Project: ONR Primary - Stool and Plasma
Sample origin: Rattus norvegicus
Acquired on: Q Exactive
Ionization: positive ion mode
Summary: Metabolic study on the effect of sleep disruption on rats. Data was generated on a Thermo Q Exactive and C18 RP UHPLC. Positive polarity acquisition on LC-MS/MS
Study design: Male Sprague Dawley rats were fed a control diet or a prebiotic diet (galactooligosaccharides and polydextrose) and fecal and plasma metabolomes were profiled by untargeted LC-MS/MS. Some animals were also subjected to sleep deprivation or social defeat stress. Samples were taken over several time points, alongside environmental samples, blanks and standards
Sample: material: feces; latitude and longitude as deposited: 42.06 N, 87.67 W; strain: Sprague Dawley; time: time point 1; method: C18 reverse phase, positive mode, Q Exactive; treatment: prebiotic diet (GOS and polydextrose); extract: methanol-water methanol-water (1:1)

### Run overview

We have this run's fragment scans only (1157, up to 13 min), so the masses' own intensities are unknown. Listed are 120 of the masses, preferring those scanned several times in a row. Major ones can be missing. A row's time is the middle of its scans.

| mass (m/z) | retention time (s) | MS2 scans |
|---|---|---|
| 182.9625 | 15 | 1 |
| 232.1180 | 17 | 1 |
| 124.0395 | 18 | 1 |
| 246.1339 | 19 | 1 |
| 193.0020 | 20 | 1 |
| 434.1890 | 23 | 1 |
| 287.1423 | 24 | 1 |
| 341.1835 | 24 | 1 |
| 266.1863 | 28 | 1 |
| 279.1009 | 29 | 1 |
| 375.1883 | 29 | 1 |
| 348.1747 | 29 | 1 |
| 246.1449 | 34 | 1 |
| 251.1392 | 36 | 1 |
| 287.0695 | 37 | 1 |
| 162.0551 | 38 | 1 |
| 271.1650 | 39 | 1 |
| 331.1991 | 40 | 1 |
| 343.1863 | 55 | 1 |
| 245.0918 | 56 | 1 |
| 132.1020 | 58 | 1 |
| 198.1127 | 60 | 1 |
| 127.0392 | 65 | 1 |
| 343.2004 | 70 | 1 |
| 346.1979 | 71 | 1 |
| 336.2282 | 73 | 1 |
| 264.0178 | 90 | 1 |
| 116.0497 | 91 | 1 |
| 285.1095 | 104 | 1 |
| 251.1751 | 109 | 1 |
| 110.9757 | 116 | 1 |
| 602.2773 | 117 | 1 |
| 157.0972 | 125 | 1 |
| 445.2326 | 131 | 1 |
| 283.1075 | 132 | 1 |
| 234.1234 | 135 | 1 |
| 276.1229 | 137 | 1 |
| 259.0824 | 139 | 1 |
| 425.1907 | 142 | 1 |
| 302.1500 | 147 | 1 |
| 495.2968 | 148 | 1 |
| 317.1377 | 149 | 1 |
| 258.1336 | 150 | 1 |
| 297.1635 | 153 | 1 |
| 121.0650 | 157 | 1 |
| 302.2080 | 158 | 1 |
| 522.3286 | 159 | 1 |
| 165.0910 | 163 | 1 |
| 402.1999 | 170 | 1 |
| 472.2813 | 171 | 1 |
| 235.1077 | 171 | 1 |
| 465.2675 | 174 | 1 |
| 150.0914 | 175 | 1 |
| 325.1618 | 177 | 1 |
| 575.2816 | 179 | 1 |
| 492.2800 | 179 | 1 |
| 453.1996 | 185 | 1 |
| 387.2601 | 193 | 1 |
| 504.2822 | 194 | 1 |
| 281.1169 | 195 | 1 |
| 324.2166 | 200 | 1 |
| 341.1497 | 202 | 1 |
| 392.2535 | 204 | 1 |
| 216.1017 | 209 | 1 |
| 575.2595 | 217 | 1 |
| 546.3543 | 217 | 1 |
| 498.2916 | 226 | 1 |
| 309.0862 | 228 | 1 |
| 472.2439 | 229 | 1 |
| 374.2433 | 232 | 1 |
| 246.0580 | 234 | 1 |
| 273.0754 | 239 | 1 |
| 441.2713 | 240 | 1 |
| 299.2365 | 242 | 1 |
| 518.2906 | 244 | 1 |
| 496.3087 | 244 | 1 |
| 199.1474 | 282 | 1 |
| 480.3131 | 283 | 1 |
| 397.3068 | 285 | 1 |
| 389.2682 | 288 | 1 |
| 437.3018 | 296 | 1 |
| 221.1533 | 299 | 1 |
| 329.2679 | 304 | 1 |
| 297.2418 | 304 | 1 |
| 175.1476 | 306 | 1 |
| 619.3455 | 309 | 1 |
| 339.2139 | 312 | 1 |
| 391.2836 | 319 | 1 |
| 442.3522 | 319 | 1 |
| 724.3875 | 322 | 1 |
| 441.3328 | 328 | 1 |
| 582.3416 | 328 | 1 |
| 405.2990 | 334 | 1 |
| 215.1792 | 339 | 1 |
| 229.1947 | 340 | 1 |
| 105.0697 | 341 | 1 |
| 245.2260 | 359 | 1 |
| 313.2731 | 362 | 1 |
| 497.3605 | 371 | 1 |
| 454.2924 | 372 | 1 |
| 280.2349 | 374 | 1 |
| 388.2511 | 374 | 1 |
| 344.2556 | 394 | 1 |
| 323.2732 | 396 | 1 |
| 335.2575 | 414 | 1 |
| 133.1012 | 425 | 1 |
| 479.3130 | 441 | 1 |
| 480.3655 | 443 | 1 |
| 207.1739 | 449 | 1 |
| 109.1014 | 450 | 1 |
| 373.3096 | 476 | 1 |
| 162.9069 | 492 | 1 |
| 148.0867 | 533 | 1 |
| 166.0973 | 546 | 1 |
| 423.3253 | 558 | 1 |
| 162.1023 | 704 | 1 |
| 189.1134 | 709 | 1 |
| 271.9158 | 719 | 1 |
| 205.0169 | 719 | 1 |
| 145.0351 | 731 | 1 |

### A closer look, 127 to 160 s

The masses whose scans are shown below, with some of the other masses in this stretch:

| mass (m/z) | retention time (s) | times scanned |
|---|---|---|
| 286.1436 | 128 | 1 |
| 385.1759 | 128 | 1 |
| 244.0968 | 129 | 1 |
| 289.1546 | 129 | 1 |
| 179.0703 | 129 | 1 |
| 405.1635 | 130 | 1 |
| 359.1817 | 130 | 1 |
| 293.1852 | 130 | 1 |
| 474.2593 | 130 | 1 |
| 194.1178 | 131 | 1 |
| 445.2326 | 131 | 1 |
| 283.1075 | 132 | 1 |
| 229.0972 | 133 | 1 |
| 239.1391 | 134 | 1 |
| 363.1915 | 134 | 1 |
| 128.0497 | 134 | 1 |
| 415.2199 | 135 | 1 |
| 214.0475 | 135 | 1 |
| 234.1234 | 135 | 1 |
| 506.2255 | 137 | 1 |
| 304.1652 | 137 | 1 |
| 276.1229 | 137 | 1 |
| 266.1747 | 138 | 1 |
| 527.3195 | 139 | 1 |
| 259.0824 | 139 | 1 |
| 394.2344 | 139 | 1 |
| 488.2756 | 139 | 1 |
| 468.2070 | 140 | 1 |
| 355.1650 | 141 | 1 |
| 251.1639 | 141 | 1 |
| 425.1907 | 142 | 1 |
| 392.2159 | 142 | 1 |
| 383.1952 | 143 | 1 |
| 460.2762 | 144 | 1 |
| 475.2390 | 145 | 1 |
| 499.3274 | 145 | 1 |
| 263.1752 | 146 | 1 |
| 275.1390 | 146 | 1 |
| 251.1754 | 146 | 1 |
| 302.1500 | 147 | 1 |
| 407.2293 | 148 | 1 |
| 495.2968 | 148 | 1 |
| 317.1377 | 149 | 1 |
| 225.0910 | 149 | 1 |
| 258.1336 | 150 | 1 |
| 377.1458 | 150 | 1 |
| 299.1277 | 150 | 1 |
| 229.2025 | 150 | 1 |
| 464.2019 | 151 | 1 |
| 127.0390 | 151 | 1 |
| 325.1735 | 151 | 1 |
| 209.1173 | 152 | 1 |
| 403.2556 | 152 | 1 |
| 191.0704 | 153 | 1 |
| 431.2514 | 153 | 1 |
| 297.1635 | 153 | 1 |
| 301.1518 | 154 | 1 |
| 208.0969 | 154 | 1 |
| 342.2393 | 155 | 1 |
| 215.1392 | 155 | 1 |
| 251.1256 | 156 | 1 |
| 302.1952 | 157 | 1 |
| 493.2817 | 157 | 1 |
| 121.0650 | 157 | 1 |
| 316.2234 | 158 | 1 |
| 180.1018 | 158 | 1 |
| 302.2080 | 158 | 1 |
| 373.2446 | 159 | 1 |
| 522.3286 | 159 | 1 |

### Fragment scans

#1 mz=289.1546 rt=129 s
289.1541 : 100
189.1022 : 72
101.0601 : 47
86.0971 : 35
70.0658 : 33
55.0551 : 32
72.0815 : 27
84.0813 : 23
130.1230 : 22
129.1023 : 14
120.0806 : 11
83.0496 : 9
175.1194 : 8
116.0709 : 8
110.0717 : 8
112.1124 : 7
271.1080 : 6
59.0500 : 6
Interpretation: Ion formula probably C16H21N2O3+. A better scan would help confirm this.
Peak formulas, by exact mass:
55.0551: C4H7+
59.0500: C3H7O+
70.0658: C4H8N+
72.0815: C4H10N+
83.0496: C5H7O+
84.0813: C5H10N+
86.0971: C5H12N+
101.0601: C5H9O2+ (C11H12N2O lost)
112.1124: C7H14N+ (C9H7NO3 lost)
116.0709: C5H10NO2+ (C11H11NO lost)
120.0806: C8H10N+ (C8H11NO3 lost)
129.1023: C6H13N2O+ (C10H8O2 lost)
130.1230: C7H16NO+ (C9H5NO2 lost)
189.1022: C11H13N2O+ (C5H8O2 lost)
289.1541: precursor

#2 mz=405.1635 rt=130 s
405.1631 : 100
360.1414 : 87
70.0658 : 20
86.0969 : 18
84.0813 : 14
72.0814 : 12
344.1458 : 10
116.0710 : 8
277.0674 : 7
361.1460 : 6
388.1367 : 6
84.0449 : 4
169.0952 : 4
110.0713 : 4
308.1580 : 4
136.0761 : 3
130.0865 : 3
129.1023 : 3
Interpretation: Fragments with one fitting formula: 116.0710 C5H10NO2+, 86.0969 C5H12N+, 84.0813 C5H10N+, 84.0449 C4H6NO+, 72.0814 C4H10N+, 70.0658 C4H8N+. Often a marker: 86.0969 (leucine or isoleucine immonium), 84.0813 (lysine or pipecolate immonium), 70.0658 (proline immonium); isomers are possible. Tentative formulas, best first: C24H25N2O2S+ 0.28. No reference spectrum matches.

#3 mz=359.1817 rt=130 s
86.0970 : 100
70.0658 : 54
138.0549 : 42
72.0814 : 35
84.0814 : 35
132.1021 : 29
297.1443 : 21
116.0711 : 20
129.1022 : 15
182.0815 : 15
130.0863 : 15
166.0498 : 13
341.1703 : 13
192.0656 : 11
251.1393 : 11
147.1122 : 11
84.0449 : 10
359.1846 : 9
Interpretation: Ion formula probably C16H27N2O7+. Another ion of the same compound would help confirm this.
Peak formulas, by exact mass:
70.0658: C4H8N+
72.0814: C4H10N+
84.0449: C4H6NO+
84.0814: C5H10N+
86.0970: C5H12N+
116.0711: C5H10NO2+
129.1022: C6H13N2O+
130.0863: C6H12NO2+
132.1021: C6H14NO2+
138.0549: C7H8NO2+
147.1122: C6H15N2O2+
166.0498: C8H8NO3+ (C8H19NO4 lost)
182.0815: C9H12NO3+ (C7H15NO4 lost)
192.0656: C10H10NO3+
251.1393: C13H19N2O3+ (C3H8O4 lost)
297.1443: C14H21N2O5+ (C2H6O2 lost)
341.1703: C16H25N2O6+ (H2O lost)
359.1846: precursor

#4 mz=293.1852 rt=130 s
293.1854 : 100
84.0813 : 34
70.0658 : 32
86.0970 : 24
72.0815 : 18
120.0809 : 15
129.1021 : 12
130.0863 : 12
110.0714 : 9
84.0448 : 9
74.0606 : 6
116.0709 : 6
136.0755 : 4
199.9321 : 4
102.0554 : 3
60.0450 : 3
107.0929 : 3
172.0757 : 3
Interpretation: Ion formula C16H25N2O3+; adduct and structure open. A better scan would help confirm this.
Candidates for C16H24N2O3 [M+H]+, with the chance of each:
12% CC(=O)NC(CCCCNCCc1ccccc1)C(=O)O
88% other
Peak formulas, by exact mass:
60.0450: C2H6NO+
70.0658: C4H8N+
72.0815: C4H10N+
74.0606: C3H8NO+
84.0448: C4H6NO+
84.0813: C5H10N+
86.0970: C5H12N+
102.0554: C4H8NO2+ (C12H17NO lost)
116.0709: C5H10NO2+ (C11H15NO lost)
120.0809: C8H10N+ (C8H15NO3 lost)
129.1021: C6H13N2O+ (C10H12O2 lost)
130.0863: C6H12NO2+ (C10H13NO lost)
136.0755: C8H10NO+ (C8H15NO2 lost)
293.1854: precursor

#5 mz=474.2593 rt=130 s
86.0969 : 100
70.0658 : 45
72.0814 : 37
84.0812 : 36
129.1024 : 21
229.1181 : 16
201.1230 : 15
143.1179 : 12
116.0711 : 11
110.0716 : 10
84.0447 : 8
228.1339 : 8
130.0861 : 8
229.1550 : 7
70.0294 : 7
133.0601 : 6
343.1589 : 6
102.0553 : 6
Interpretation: Fragments with one fitting formula: 129.1024 C6H13N2O+, 116.0711 C5H10NO2+, 110.0716 C5H8N3+, 102.0553 C4H8NO2+, 86.0969 C5H12N+, 84.0812 C5H10N+, 84.0447 C4H6NO+, 72.0814 C4H10N+, 70.0658 C4H8N+, 70.0294 C3H4NO+. Often a marker: 86.0969 (leucine or isoleucine immonium), 84.0812 (lysine or pipecolate immonium), 70.0658 (proline immonium); isomers are possible. Tentative formulas, best first: C25H36N3O6+ 0.32. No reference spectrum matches.

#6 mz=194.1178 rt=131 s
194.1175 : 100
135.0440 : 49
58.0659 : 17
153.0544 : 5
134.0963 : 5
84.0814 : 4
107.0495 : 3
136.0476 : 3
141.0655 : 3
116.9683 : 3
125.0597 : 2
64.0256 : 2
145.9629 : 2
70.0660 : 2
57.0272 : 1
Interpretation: Tentatively (4-carboxyphenyl)methyl-trimethylazanium, C[N+](C)(C)Cc1ccc(C(=O)O)cc1 (C11H16NO2, [M]+).
Candidates for C11H16NO2 [M]+, with the chance of each:
55% (4-carboxyphenyl)methyl-trimethylazanium, C[N+](C)(C)Cc1ccc(C(=O)O)cc1
6% (3-carboxyphenyl)methyl-trimethylazanium, C[N+](C)(C)Cc1cccc(C(=O)O)c1
39% other
Peak formulas, by exact mass:
58.0659: C3H8N+ (C8H8O2 lost)
84.0814: C5H10N+ (C6H6O2 lost)
107.0495: C7H7O+ (C4H9NO lost)
125.0597: C7H9O2+ (C4H7N lost)
134.0963: C9H12N+ (C2H4O2 lost)
135.0440: C8H7O2+ (C3H9N lost)
194.1175: precursor

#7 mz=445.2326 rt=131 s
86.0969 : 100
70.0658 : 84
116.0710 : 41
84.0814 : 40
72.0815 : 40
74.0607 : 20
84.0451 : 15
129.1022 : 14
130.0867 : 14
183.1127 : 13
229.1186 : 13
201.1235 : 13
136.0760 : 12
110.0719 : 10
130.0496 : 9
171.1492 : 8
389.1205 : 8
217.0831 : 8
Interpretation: Tentative formulas, best first: C24H33N2O6+ 0.57. Top candidate: [M+H]+ of C24H32N2O6. If C24H33N2O6+: assigned ions: 229.1186 C10H17N2O4+, 217.0831 C8H13N2O5+, 201.1235 C9H17N2O3+, 183.1127 C9H15N2O2+, 171.1492 C9H19N2O+, 136.0760 C8H10NO+, 130.0867 C6H12NO2+, 130.0496 C5H8NO3+, 129.1022 C6H13N2O+, 116.0710 C5H10NO2+, 86.0969 C5H12N+, 84.0814 C5H10N+, 84.0451 C4H6NO+, 74.0607 C3H8NO+, 72.0815 C4H10N+, 70.0658 C4H8N+. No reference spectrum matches.

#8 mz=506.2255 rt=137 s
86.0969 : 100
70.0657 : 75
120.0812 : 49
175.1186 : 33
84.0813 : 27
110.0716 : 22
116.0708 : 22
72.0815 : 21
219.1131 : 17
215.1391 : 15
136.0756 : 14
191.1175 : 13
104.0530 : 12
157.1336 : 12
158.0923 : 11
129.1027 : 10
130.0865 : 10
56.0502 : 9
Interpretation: Ion C20H36N5O8S+, likely [M+H]+ of C20H35N5O8S; structure open. A better scan would help confirm this.
Candidates for C20H35N5O8S [M+H]+, with the chance of each:
8% CCC(C)C(NC(=O)C(CCC(=O)O)NC(=O)C(CC(N)=O)NC(=O)C(N)CCSC)C(=O)O (in silico)
5% CSCCC(N)C(=O)NC(CC(N)=O)C(=O)NC(CCC(=O)O)C(=O)NC(CC(C)C)C(=O)O (in silico)
87% other
Peak formulas, by exact mass:
56.0502: C3H6N+
70.0657: C4H8N+
72.0815: C4H10N+
84.0813: C5H10N+
86.0969: C5H12N+
104.0530: C4H10NS+
110.0716: C5H8N3+
116.0708: C5H10NO2+
120.0812: C8H10N+
129.1027: C6H13N2O+
130.0865: C6H12NO2+
136.0756: C8H10NO+
157.1336: C8H17N2O+
158.0923: C6H12N3O2+
175.1186: C6H15N4O2+
191.1175: C11H15N2O+
215.1391: C10H19N2O3+
219.1131: C12H15N2O2+

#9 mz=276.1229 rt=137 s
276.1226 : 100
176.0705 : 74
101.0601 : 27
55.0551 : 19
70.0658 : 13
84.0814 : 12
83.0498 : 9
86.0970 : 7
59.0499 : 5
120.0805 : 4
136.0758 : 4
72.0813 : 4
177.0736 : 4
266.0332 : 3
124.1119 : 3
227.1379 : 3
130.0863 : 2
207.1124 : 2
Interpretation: Ion formula probably C15H18NO4+.
Peak formulas, by exact mass:
55.0551: C4H7+
59.0499: C3H7O+
70.0658: C4H8N+
72.0813: C4H10N+
83.0498: C5H7O+ (C10H11NO3 lost)
84.0814: C5H10N+ (C10H8O4 lost)
86.0970: C5H12N+ (C10H6O4 lost)
101.0601: C5H9O2+ (C10H9NO2 lost)
120.0805: C8H10N+ (C7H8O4 lost)
124.1119: C8H14N+ (C7H4O4 lost)
136.0758: C8H10NO+ (C7H8O3 lost)
176.0705: C10H10NO2+ (C5H8O2 lost)
276.1226: precursor

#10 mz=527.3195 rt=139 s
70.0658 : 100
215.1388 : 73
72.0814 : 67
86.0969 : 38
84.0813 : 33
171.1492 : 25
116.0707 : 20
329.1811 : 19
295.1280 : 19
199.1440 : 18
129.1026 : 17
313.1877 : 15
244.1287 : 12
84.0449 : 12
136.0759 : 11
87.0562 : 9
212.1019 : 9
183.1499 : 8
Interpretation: Fragments with one fitting formula: 136.0759 C8H10NO+, 129.1026 C6H13N2O+, 116.0707 C5H10NO2+, 87.0562 C3H7N2O+, 86.0969 C5H12N+, 84.0813 C5H10N+, 84.0449 C4H6NO+, 72.0814 C4H10N+, 70.0658 C4H8N+. Often a marker: 86.0969 (leucine or isoleucine immonium), 84.0813 (lysine or pipecolate immonium), 70.0658 (proline immonium); isomers are possible. No confident formula. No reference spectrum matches.

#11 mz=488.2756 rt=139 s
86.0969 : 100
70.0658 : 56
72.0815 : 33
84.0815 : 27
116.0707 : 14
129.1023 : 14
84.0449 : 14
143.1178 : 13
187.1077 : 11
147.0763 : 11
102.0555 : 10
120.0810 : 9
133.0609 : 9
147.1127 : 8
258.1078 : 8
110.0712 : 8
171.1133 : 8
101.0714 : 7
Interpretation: Fragments with one fitting formula: 171.1133 C8H15N2O2+, 147.1127 C6H15N2O2+, 147.0763 C5H11N2O3+, 129.1023 C6H13N2O+, 120.0810 C8H10N+, 116.0707 C5H10NO2+, 110.0712 C5H8N3+, 102.0555 C4H8NO2+, 101.0714 C4H9N2O+, 86.0969 C5H12N+, 84.0815 C5H10N+, 84.0449 C4H6NO+, 72.0815 C4H10N+, 70.0658 C4H8N+. Often a marker: 86.0969 (leucine or isoleucine immonium), 84.0815 (lysine or pipecolate immonium), 70.0658 (proline immonium); isomers are possible. Tentative formulas, best first: C26H38N3O6+ 0.31. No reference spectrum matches.

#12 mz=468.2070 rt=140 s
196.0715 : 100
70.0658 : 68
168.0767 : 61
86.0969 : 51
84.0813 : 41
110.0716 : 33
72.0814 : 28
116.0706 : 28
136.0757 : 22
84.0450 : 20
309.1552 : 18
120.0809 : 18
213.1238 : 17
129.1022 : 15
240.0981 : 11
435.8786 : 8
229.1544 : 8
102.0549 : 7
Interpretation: Ion C20H30N5O8+, likely [M+H]+ of C20H29N5O8; structure open.
Peak formulas, by exact mass:
70.0658: C4H8N+
72.0814: C4H10N+
84.0450: C4H6NO+
84.0813: C5H10N+
86.0969: C5H12N+
102.0549: C4H8NO2+
110.0716: C5H8N3+
116.0706: C5H10NO2+
120.0809: C8H10N+
129.1022: C6H13N2O+
136.0757: C8H10NO+
168.0767: C7H10N3O2+
196.0715: C8H10N3O3+
213.1238: C10H17N2O3+
229.1544: C11H21N2O3+
240.0981: C10H14N3O4+

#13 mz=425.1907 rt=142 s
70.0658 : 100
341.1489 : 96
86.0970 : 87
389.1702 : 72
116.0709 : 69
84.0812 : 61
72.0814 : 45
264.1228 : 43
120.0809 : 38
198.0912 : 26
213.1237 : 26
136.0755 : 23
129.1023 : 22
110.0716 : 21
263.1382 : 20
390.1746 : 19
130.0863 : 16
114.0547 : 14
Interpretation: Ion C20H29N2O8+, likely [M+H]+ of C20H28N2O8; structure open. Class: Carboxylic acids and derivatives.
Candidates for C20H28N2O8 [M+H]+, with the chance of each:
12% O=C(CNC(Cc1ccccc1)C(=O)N1CCCC1C(=O)O)C(O)C(O)C(O)CO (in silico)
4% O=C(O)C1CCCN1C(=O)C(Cc1ccccc1)NCC1(O)OC(CO)C(O)C1O (in silico)
84% other
Peak formulas, by exact mass:
70.0658: C4H8N+
72.0814: C4H10N+
84.0812: C5H10N+
86.0970: C5H12N+
114.0547: C5H8NO2+
116.0709: C5H10NO2+
120.0809: C8H10N+
129.1023: C6H13N2O+
130.0863: C6H12NO2+
136.0755: C8H10NO+
198.0912: C13H12NO+
213.1237: C10H17N2O3+
264.1228: C14H18NO4+ (C6H11NO4 lost)
341.1489: C19H21N2O4+
389.1702: C20H25N2O6+ (2 H2O lost)

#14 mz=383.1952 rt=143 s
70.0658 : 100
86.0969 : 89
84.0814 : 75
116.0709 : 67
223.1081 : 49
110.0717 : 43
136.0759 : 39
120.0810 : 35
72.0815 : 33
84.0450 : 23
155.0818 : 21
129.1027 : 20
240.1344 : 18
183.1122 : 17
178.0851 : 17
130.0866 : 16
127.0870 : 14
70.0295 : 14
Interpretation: Fragments with one fitting formula: 155.0818 C7H11N2O2+, 136.0759 C8H10NO+, 130.0866 C6H12NO2+, 129.1027 C6H13N2O+, 127.0870 C6H11N2O+, 120.0810 C8H10N+, 116.0709 C5H10NO2+, 86.0969 C5H12N+, 84.0814 C5H10N+, 84.0450 C4H6NO+, 72.0815 C4H10N+, 70.0658 C4H8N+, 70.0295 C3H4NO+. Often a marker: 136.0759 (tyrosine immonium), 120.0810 (phenylalanine immonium), 86.0969 (leucine or isoleucine immonium); isomers are possible. No confident formula. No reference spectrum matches.

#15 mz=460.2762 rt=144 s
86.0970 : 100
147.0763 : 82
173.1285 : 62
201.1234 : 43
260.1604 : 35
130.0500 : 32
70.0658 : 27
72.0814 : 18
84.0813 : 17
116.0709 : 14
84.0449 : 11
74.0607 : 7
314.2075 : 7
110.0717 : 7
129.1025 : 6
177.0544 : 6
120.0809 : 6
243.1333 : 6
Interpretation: Ion C20H38N5O7+, likely [M+H]+ of C20H37N5O7; structure open.
Peak formulas, by exact mass:
70.0658: C4H8N+
72.0814: C4H10N+
74.0607: C3H8NO+
84.0449: C4H6NO+
84.0813: C5H10N+
86.0970: C5H12N+
110.0717: C5H8N3+
116.0709: C5H10NO2+
120.0809: C8H10N+
129.1025: C6H13N2O+
130.0500: C5H8NO3+
147.0763: C5H11N2O3+
173.1285: C8H17N2O2+
177.0544: C10H9O3+
201.1234: C9H17N2O3+
260.1604: C11H22N3O4+
314.2075: C15H28N3O4+ (C5H10N2O3 lost)

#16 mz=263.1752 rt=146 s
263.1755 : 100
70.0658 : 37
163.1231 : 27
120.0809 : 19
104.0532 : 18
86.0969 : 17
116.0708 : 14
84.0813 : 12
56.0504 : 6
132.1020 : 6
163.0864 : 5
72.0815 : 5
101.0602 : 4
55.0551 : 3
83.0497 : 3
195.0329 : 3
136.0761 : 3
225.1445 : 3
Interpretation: Ion formula probably C15H23N2O2+.
Peak formulas, by exact mass:
55.0551: C4H7+
56.0504: C3H6N+
70.0658: C4H8N+ (C11H15NO2 lost)
72.0815: C4H10N+ (C11H13NO2 lost)
83.0497: C5H7O+ (C10H16N2O lost)
84.0813: C5H10N+ (C10H13NO2 lost)
86.0969: C5H12N+ (C10H11NO2 lost)
101.0602: C5H9O2+ (C10H14N2 lost)
116.0708: C5H10NO2+ (C10H13N lost)
120.0809: C8H10N+ (C7H13NO2 lost)
132.1020: C6H14NO2+ (C9H9N lost)
136.0761: C8H10NO+ (C7H13NO lost)
163.0864: C9H11N2O+ (C6H12O lost)
163.1231: C10H15N2+ (C5H8O2 lost)
263.1755: precursor

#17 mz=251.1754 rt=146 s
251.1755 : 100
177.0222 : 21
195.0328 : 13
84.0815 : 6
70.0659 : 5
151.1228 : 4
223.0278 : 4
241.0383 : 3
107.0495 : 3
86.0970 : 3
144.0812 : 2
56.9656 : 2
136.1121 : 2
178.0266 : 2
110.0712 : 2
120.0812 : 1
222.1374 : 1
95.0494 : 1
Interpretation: Ion formula probably C14H23N2O2+. A better scan would help confirm this.

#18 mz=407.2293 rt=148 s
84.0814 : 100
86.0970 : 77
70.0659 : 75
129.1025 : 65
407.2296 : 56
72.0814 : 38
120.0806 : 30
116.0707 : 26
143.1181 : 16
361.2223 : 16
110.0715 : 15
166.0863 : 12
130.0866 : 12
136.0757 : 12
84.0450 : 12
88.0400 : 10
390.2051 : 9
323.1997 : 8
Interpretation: Fragments with one fitting formula: 143.1181 C7H15N2O+, 130.0866 C6H12NO2+, 129.1025 C6H13N2O+, 120.0806 C8H10N+, 116.0707 C5H10NO2+, 110.0715 C5H8N3+, 88.0400 C3H6NO2+, 86.0970 C5H12N+, 84.0814 C5H10N+, 84.0450 C4H6NO+, 72.0814 C4H10N+, 70.0659 C4H8N+. Often a marker: 120.0806 (phenylalanine immonium), 86.0970 (leucine or isoleucine immonium), 84.0814 (lysine or pipecolate immonium); isomers are possible. Tentative formulas, best first: C20H31N4O5+ 0.46. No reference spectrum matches.

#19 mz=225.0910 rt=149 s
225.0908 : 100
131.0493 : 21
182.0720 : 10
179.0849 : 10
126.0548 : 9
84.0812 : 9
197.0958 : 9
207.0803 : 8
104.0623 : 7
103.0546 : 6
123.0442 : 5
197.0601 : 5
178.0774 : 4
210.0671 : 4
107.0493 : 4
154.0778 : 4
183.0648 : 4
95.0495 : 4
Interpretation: Mass differences fit H2O to 207.0803, CO to 197.0958, C2H4 to 197.0601, CH2O2 to 179.0849. Fragments with one fitting formula: 107.0493 C7H7O+, 103.0546 C8H7+, 84.0812 C5H10N+. Often a marker: 84.0812 (lysine or pipecolate immonium); isomers are possible. No confident formula. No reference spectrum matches.

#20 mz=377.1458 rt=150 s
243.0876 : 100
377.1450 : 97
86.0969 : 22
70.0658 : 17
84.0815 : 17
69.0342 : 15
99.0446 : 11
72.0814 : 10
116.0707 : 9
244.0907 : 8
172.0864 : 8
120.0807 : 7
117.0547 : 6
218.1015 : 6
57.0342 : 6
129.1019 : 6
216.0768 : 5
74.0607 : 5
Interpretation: [M+H]+ of C17H20N4O6. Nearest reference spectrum Riboflavin, Cc1cc2nc3c(=O)[nH]c(=O)nc-3n(CC(O)C(O)C(O)CO)c2cc1C; the fit is partial, so an isomer is as likely.
Peak formulas, by exact mass:
57.0342: C3H5O+
69.0342: C4H5O+
99.0446: C5H7O2+
117.0547: C5H9O3+
172.0864: C10H10N3+
216.0768: C11H10N3O2+ (C6H11NO4 lost)
377.1450: precursor

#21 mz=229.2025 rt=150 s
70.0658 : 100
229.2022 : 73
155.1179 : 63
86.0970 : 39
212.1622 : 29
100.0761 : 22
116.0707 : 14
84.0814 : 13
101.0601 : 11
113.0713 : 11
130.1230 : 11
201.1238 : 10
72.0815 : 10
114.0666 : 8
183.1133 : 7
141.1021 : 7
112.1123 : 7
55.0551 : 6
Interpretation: Ion C11H25N4O+, likely [M+H]+ of C11H24N4O; structure open. A better scan would help confirm this.
Candidates for C11H24N4O [M+H]+, with the chance of each:
13% NCCCNCCCCN1CCCNC1=O (in silico)
3% N-(3-aminopropyl)-N'-(3-isocyanatopropyl)butane-1,4-diamine, NCCCNCCCCNCCCN=C=O
84% other
Peak formulas, by exact mass:
55.0551: C4H7+ (C7H18N4O lost)
70.0658: C4H8N+ (C7H17N3O lost)
72.0815: C4H10N+ (C7H15N3O lost)
84.0814: C5H10N+ (C6H15N3O lost)
86.0970: C5H12N+ (C6H13N3O lost)
100.0761: C5H10NO+ (C6H15N3 lost)
112.1123: C7H14N+ (C4H11N3O lost)
113.0713: C5H9N2O+ (C6H16N2 lost)
114.0666: C4H8N3O+ (C7H17N lost)
130.1230: C7H16NO+ (C4H9N3 lost)
141.1021: C7H13N2O+ (C4H12N2 lost)
155.1179: C8H15N2O+ (C3H10N2 lost)
229.2022: precursor

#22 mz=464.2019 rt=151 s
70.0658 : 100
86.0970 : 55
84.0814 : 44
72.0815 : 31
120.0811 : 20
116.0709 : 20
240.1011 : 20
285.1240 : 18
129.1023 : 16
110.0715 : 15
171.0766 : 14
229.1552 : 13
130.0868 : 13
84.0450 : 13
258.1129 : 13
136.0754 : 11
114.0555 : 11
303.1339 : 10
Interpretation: Fragments with one fitting formula: 171.0766 C7H11N2O3+, 130.0868 C6H12NO2+, 129.1023 C6H13N2O+, 120.0811 C8H10N+, 116.0709 C5H10NO2+, 114.0555 C5H8NO2+, 110.0715 C5H8N3+, 86.0970 C5H12N+, 84.0814 C5H10N+, 84.0450 C4H6NO+, 72.0815 C4H10N+, 70.0658 C4H8N+. Often a marker: 120.0811 (phenylalanine immonium), 110.0715 (histidine immonium), 86.0970 (leucine or isoleucine immonium); isomers are possible. Tentative formulas, best first: C22H30N3O8+ 0.34. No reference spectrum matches.

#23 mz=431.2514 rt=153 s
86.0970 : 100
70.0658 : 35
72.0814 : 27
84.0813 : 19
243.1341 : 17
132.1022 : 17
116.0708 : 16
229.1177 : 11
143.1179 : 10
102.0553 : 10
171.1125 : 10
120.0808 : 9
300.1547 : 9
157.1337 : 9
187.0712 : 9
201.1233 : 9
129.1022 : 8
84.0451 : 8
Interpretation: Tentatively CCC(C)C(N)C(=O)NC(C)C(=O)NC(C(=O)NC(CCC(=O)O)C(=O)O)C(C)C or a related isomer (C19H34N4O7, [M+H]+).
Peak formulas, by exact mass:
70.0658: C4H8N+
72.0814: C4H10N+
84.0451: C4H6NO+
84.0813: C5H10N+
86.0970: C5H12N+
102.0553: C4H8NO2+
116.0708: C5H10NO2+
120.0808: C8H10N+
129.1022: C6H13N2O+
132.1022: C6H14NO2+
143.1179: C7H15N2O+
157.1337: C8H17N2O+
171.1125: C8H15N2O2+
187.0712: C7H11N2O4+
201.1233: C9H17N2O3+
229.1177: C10H17N2O4+
243.1341: C11H19N2O4+ (C8H16N2O3 lost)
300.1547: C13H22N3O5+ (C6H13NO2 lost)

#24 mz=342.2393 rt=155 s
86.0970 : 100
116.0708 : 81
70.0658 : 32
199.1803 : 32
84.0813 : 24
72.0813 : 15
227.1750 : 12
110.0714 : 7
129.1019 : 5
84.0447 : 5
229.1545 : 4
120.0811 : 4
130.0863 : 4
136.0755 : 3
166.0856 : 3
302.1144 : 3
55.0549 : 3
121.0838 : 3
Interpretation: Tentatively Ile-Ile-Pro, CCC(C)C(N)C(=O)NC(C(=O)N1CCCC1C(=O)O)C(C)CC or a related isomer (C17H31N3O4, [M+H]+).
Candidates for C17H31N3O4 [M+H]+, with the chance of each:
25% Ile-Ile-Pro, CCC(C)C(N)C(=O)NC(C(=O)N1CCCC1C(=O)O)C(C)CC
8% Ile-Leu-Pro, CCC(C)C(N)C(=O)NC(CC(C)C)C(=O)N1CCCC1C(=O)O
5% Leu-Ile-Pro, CCC(C)C(NC(=O)C(N)CC(C)C)C(=O)N1CCCC1C(=O)O
5% Leu-Leu-Pro, CC(C)CC(N)C(=O)NC(CC(C)C)C(=O)N1CCCC1C(=O)O
57% other
Peak formulas, by exact mass:
70.0658: C4H8N+
72.0813: C4H10N+
84.0447: C4H6NO+
84.0813: C5H10N+
86.0970: C5H12N+
110.0714: C5H8N3+
116.0708: C5H10NO2+
129.1019: C6H13N2O+
199.1803: C11H23N2O+ (C6H9NO3 lost)
227.1750: C12H23N2O2+ (C5H9NO2 lost)
229.1545: C11H21N2O3+ (C6H11NO lost)

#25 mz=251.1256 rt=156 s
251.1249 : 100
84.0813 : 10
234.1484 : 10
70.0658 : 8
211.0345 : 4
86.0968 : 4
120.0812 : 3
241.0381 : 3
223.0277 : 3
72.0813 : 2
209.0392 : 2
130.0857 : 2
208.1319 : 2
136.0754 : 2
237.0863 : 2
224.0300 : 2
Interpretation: Fragments with one fitting formula: 120.0812 C8H10N+, 86.0968 C5H12N+, 84.0813 C5H10N+, 72.0813 C4H10N+, 70.0658 C4H8N+. Often a marker: 120.0812 (phenylalanine immonium), 86.0968 (leucine or isoleucine immonium), 84.0813 (lysine or pipecolate immonium); isomers are possible. No confident formula. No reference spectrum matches.

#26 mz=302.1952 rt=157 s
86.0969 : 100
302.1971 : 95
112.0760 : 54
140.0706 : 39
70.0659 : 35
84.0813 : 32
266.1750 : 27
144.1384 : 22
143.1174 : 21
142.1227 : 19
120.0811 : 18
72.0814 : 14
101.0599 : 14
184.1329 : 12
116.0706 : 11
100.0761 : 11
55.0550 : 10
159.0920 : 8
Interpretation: Ion C15H28NO5+, likely [M+H]+ of C15H27NO5; structure open. A better scan would help confirm this.
Peak formulas, by exact mass:
55.0550: C4H7+
70.0659: C4H8N+
72.0814: C4H10N+
84.0813: C5H10N+
86.0969: C5H12N+
100.0761: C5H10NO+
101.0599: C5H9O2+
112.0760: C6H10NO+ (C9H18O4 lost)
116.0706: C5H10NO2+ (C10H18O3 lost)
120.0811: C8H10N+
140.0706: C7H10NO2+ (C8H18O3 lost)
142.1227: C8H16NO+ (C7H12O4 lost)
144.1384: C8H18NO+ (C7H10O4 lost)
184.1329: C10H18NO2+ (C5H10O3 lost)
266.1750: C15H24NO3+ (2 H2O lost)
302.1971: precursor

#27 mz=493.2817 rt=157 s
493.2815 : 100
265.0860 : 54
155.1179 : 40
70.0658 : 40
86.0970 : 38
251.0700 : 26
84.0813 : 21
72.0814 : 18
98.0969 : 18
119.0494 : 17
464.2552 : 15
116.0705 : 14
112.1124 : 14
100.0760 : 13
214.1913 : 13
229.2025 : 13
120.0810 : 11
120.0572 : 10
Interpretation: Ion formula probably C28H37N4O4+.
Candidates for C28H36N4O4 [M+H]+, with the chance of each:
21% O=C1C2c3cc(ccc3OC2c2ccc(O)cc2)C2CC(O)=NCCCN1CCCCNCCCN2
79% other
Peak formulas, by exact mass:
70.0658: C4H8N+
72.0814: C4H10N+
84.0813: C5H10N+
86.0970: C5H12N+
98.0969: C6H12N+
100.0760: C5H10NO+
112.1124: C7H14N+
116.0705: C5H10NO2+
119.0494: C8H7O+
120.0572: C8H8O+•
120.0810: C8H10N+
155.1179: C8H15N2O+
214.1913: C11H24N3O+
229.2025: C11H25N4O+
251.0700: C16H11O3+
265.0860: C17H13O3+
464.2552: C27H34N3O4+ (CH3N lost)
493.2815: precursor

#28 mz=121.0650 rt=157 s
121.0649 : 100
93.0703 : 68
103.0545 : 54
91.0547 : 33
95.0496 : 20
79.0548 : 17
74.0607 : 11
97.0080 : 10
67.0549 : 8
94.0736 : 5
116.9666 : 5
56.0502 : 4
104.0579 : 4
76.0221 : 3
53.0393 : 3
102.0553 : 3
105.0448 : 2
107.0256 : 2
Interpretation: Ion formula C8H9O+; adduct and structure open.
Peak formulas, by exact mass:
53.0393: C4H5+ (C4H4O lost)
67.0549: C5H7+ (C3H2O lost)
79.0548: C6H7+ (C2H2O lost)
91.0547: C7H7+ (CH2O lost)
93.0703: C7H9+ (CO lost)
95.0496: C6H7O+ (C2H2 lost)
103.0545: C8H7+ (H2O lost)
121.0649: precursor

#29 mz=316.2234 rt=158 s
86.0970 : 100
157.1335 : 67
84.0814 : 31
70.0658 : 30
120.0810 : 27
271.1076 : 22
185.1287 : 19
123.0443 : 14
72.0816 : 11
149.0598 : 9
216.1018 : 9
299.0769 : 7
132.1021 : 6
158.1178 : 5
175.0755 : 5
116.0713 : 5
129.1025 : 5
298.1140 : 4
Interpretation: Ion C15H30N3O4+, likely [M+H]+ of C15H29N3O4; structure open. A better scan would help confirm this.
Peak formulas, by exact mass:
70.0658: C4H8N+
72.0816: C4H10N+
84.0814: C5H10N+
86.0970: C5H12N+
116.0713: C5H10NO2+
120.0810: C8H10N+
123.0443: C7H7O2+
129.1025: C6H13N2O+ (C9H17NO3 lost)
132.1021: C6H14NO2+ (C9H16N2O2 lost)
149.0598: C9H9O2+
157.1335: C8H17N2O+ (C7H13NO3 lost)
158.1178: C8H16NO2+ (C7H14N2O2 lost)
185.1287: C9H17N2O2+ (C6H13NO2 lost)

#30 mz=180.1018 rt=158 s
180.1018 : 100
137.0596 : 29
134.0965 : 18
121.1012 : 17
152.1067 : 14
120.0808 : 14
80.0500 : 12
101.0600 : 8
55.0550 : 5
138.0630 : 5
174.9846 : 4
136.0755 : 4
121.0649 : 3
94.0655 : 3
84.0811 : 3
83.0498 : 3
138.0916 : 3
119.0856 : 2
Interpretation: Ion formula probably C10H14NO2+.
Peak formulas, by exact mass:
55.0550: C4H7+ (C6H7NO2 lost)
80.0500: C5H6N+ (C5H8O2 lost)
83.0498: C5H7O+ (C5H7NO lost)
84.0811: C5H10N+ (C5H4O2 lost)
94.0655: C6H8N+ (C4H6O2 lost)
101.0600: C5H9O2+ (C5H5N lost)
119.0856: C9H11+ (CH3NO2 lost)
120.0808: C8H10N+ (C2H4O2 lost)
121.0649: C8H9O+ (C2H5NO lost)
121.1012: C9H13+ (CHNO2 lost)
134.0965: C9H12N+ (CH2O2 lost)
136.0755: C8H10NO+ (C2H4O lost)
137.0596: C8H9O2+ (C2H5N lost)
138.0916: C8H12NO+ (C2H2O lost)
152.1067: C9H14NO+ (CO lost)
180.1018: precursor

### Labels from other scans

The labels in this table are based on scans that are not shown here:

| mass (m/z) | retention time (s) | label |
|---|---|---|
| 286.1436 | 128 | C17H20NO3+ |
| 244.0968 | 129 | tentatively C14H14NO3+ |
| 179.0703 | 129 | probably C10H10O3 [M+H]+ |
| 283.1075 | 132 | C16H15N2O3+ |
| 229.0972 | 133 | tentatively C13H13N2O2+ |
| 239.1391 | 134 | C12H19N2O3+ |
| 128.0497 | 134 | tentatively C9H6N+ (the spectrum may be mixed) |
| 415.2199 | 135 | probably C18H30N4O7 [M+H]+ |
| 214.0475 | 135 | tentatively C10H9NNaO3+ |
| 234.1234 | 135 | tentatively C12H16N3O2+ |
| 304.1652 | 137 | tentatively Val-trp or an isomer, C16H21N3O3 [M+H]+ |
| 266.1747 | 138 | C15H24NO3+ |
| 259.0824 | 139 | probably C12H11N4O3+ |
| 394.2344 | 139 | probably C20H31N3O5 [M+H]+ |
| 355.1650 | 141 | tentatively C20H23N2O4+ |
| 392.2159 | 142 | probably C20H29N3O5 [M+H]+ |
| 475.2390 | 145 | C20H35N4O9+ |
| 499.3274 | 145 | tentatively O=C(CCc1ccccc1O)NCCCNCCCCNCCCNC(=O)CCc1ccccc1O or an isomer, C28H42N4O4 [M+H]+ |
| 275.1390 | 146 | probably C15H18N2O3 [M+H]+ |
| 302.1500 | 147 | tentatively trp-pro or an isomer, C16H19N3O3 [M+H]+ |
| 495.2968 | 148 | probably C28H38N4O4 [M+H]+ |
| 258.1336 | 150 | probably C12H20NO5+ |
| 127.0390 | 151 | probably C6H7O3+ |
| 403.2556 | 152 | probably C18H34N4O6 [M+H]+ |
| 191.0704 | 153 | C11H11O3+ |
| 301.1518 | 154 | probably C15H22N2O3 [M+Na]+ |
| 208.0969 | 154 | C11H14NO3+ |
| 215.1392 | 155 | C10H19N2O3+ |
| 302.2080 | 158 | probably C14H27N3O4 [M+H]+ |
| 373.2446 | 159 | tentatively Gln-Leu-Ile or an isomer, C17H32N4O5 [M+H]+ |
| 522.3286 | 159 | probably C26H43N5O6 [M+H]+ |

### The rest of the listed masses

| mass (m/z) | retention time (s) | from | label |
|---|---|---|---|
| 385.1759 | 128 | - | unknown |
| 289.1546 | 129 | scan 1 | tentatively C16H21N2O3+ |
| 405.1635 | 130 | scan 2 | unknown |
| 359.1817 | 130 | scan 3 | tentatively C16H27N2O7+ |
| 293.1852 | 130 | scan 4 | probably C16H25N2O3+ |
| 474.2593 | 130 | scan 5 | unknown |
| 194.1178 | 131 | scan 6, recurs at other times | tentatively (4-carboxyphenyl)methyl-trimethylazanium, C11H16NO2 [M]+, usually a lab contaminant (perhaps background, or a peak's tail) |
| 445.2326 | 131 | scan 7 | unknown |
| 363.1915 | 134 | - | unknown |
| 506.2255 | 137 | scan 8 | probably C20H35N5O8S [M+H]+ |
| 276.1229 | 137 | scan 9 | tentatively C15H18NO4+ |
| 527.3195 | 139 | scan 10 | unknown |
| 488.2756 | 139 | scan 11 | unknown |
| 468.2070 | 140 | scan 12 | probably C20H29N5O8 [M+H]+ |
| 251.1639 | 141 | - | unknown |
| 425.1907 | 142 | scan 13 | probably C20H28N2O8 [M+H]+ |
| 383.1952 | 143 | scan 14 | unknown |
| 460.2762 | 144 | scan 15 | probably C20H37N5O7 [M+H]+ |
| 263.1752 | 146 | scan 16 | tentatively C15H23N2O2+ |
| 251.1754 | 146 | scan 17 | tentatively C14H23N2O2+ |
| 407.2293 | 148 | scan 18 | unknown |
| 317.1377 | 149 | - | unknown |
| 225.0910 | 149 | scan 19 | unknown |
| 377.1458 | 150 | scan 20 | tentatively Riboflavin or an isomer, C17H20N4O6 [M+H]+ |
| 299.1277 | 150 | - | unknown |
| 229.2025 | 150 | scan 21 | probably C11H24N4O [M+H]+ |
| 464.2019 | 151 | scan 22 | unknown |
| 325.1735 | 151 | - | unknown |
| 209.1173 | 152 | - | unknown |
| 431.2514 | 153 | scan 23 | tentatively CCC(C)C(N)C(=O)NC(C)C(=O)NC(C(=O)NC(CCC(=O)O)C(=O)O)C(C)C or an isomer, C19H34N4O7 [M+H]+ |
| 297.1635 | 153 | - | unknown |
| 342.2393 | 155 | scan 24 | tentatively Ile-Ile-Pro or an isomer, C17H31N3O4 [M+H]+ |
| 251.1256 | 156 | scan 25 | unknown |
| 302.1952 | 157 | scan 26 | probably C15H27NO5 [M+H]+ |
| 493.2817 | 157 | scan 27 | tentatively C28H37N4O4+ |
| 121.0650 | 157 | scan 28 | C8H9O+ |
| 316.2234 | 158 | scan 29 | probably C15H29N3O4 [M+H]+ |
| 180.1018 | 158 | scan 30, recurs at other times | tentatively C10H14NO2+ (perhaps background, or a peak's tail) |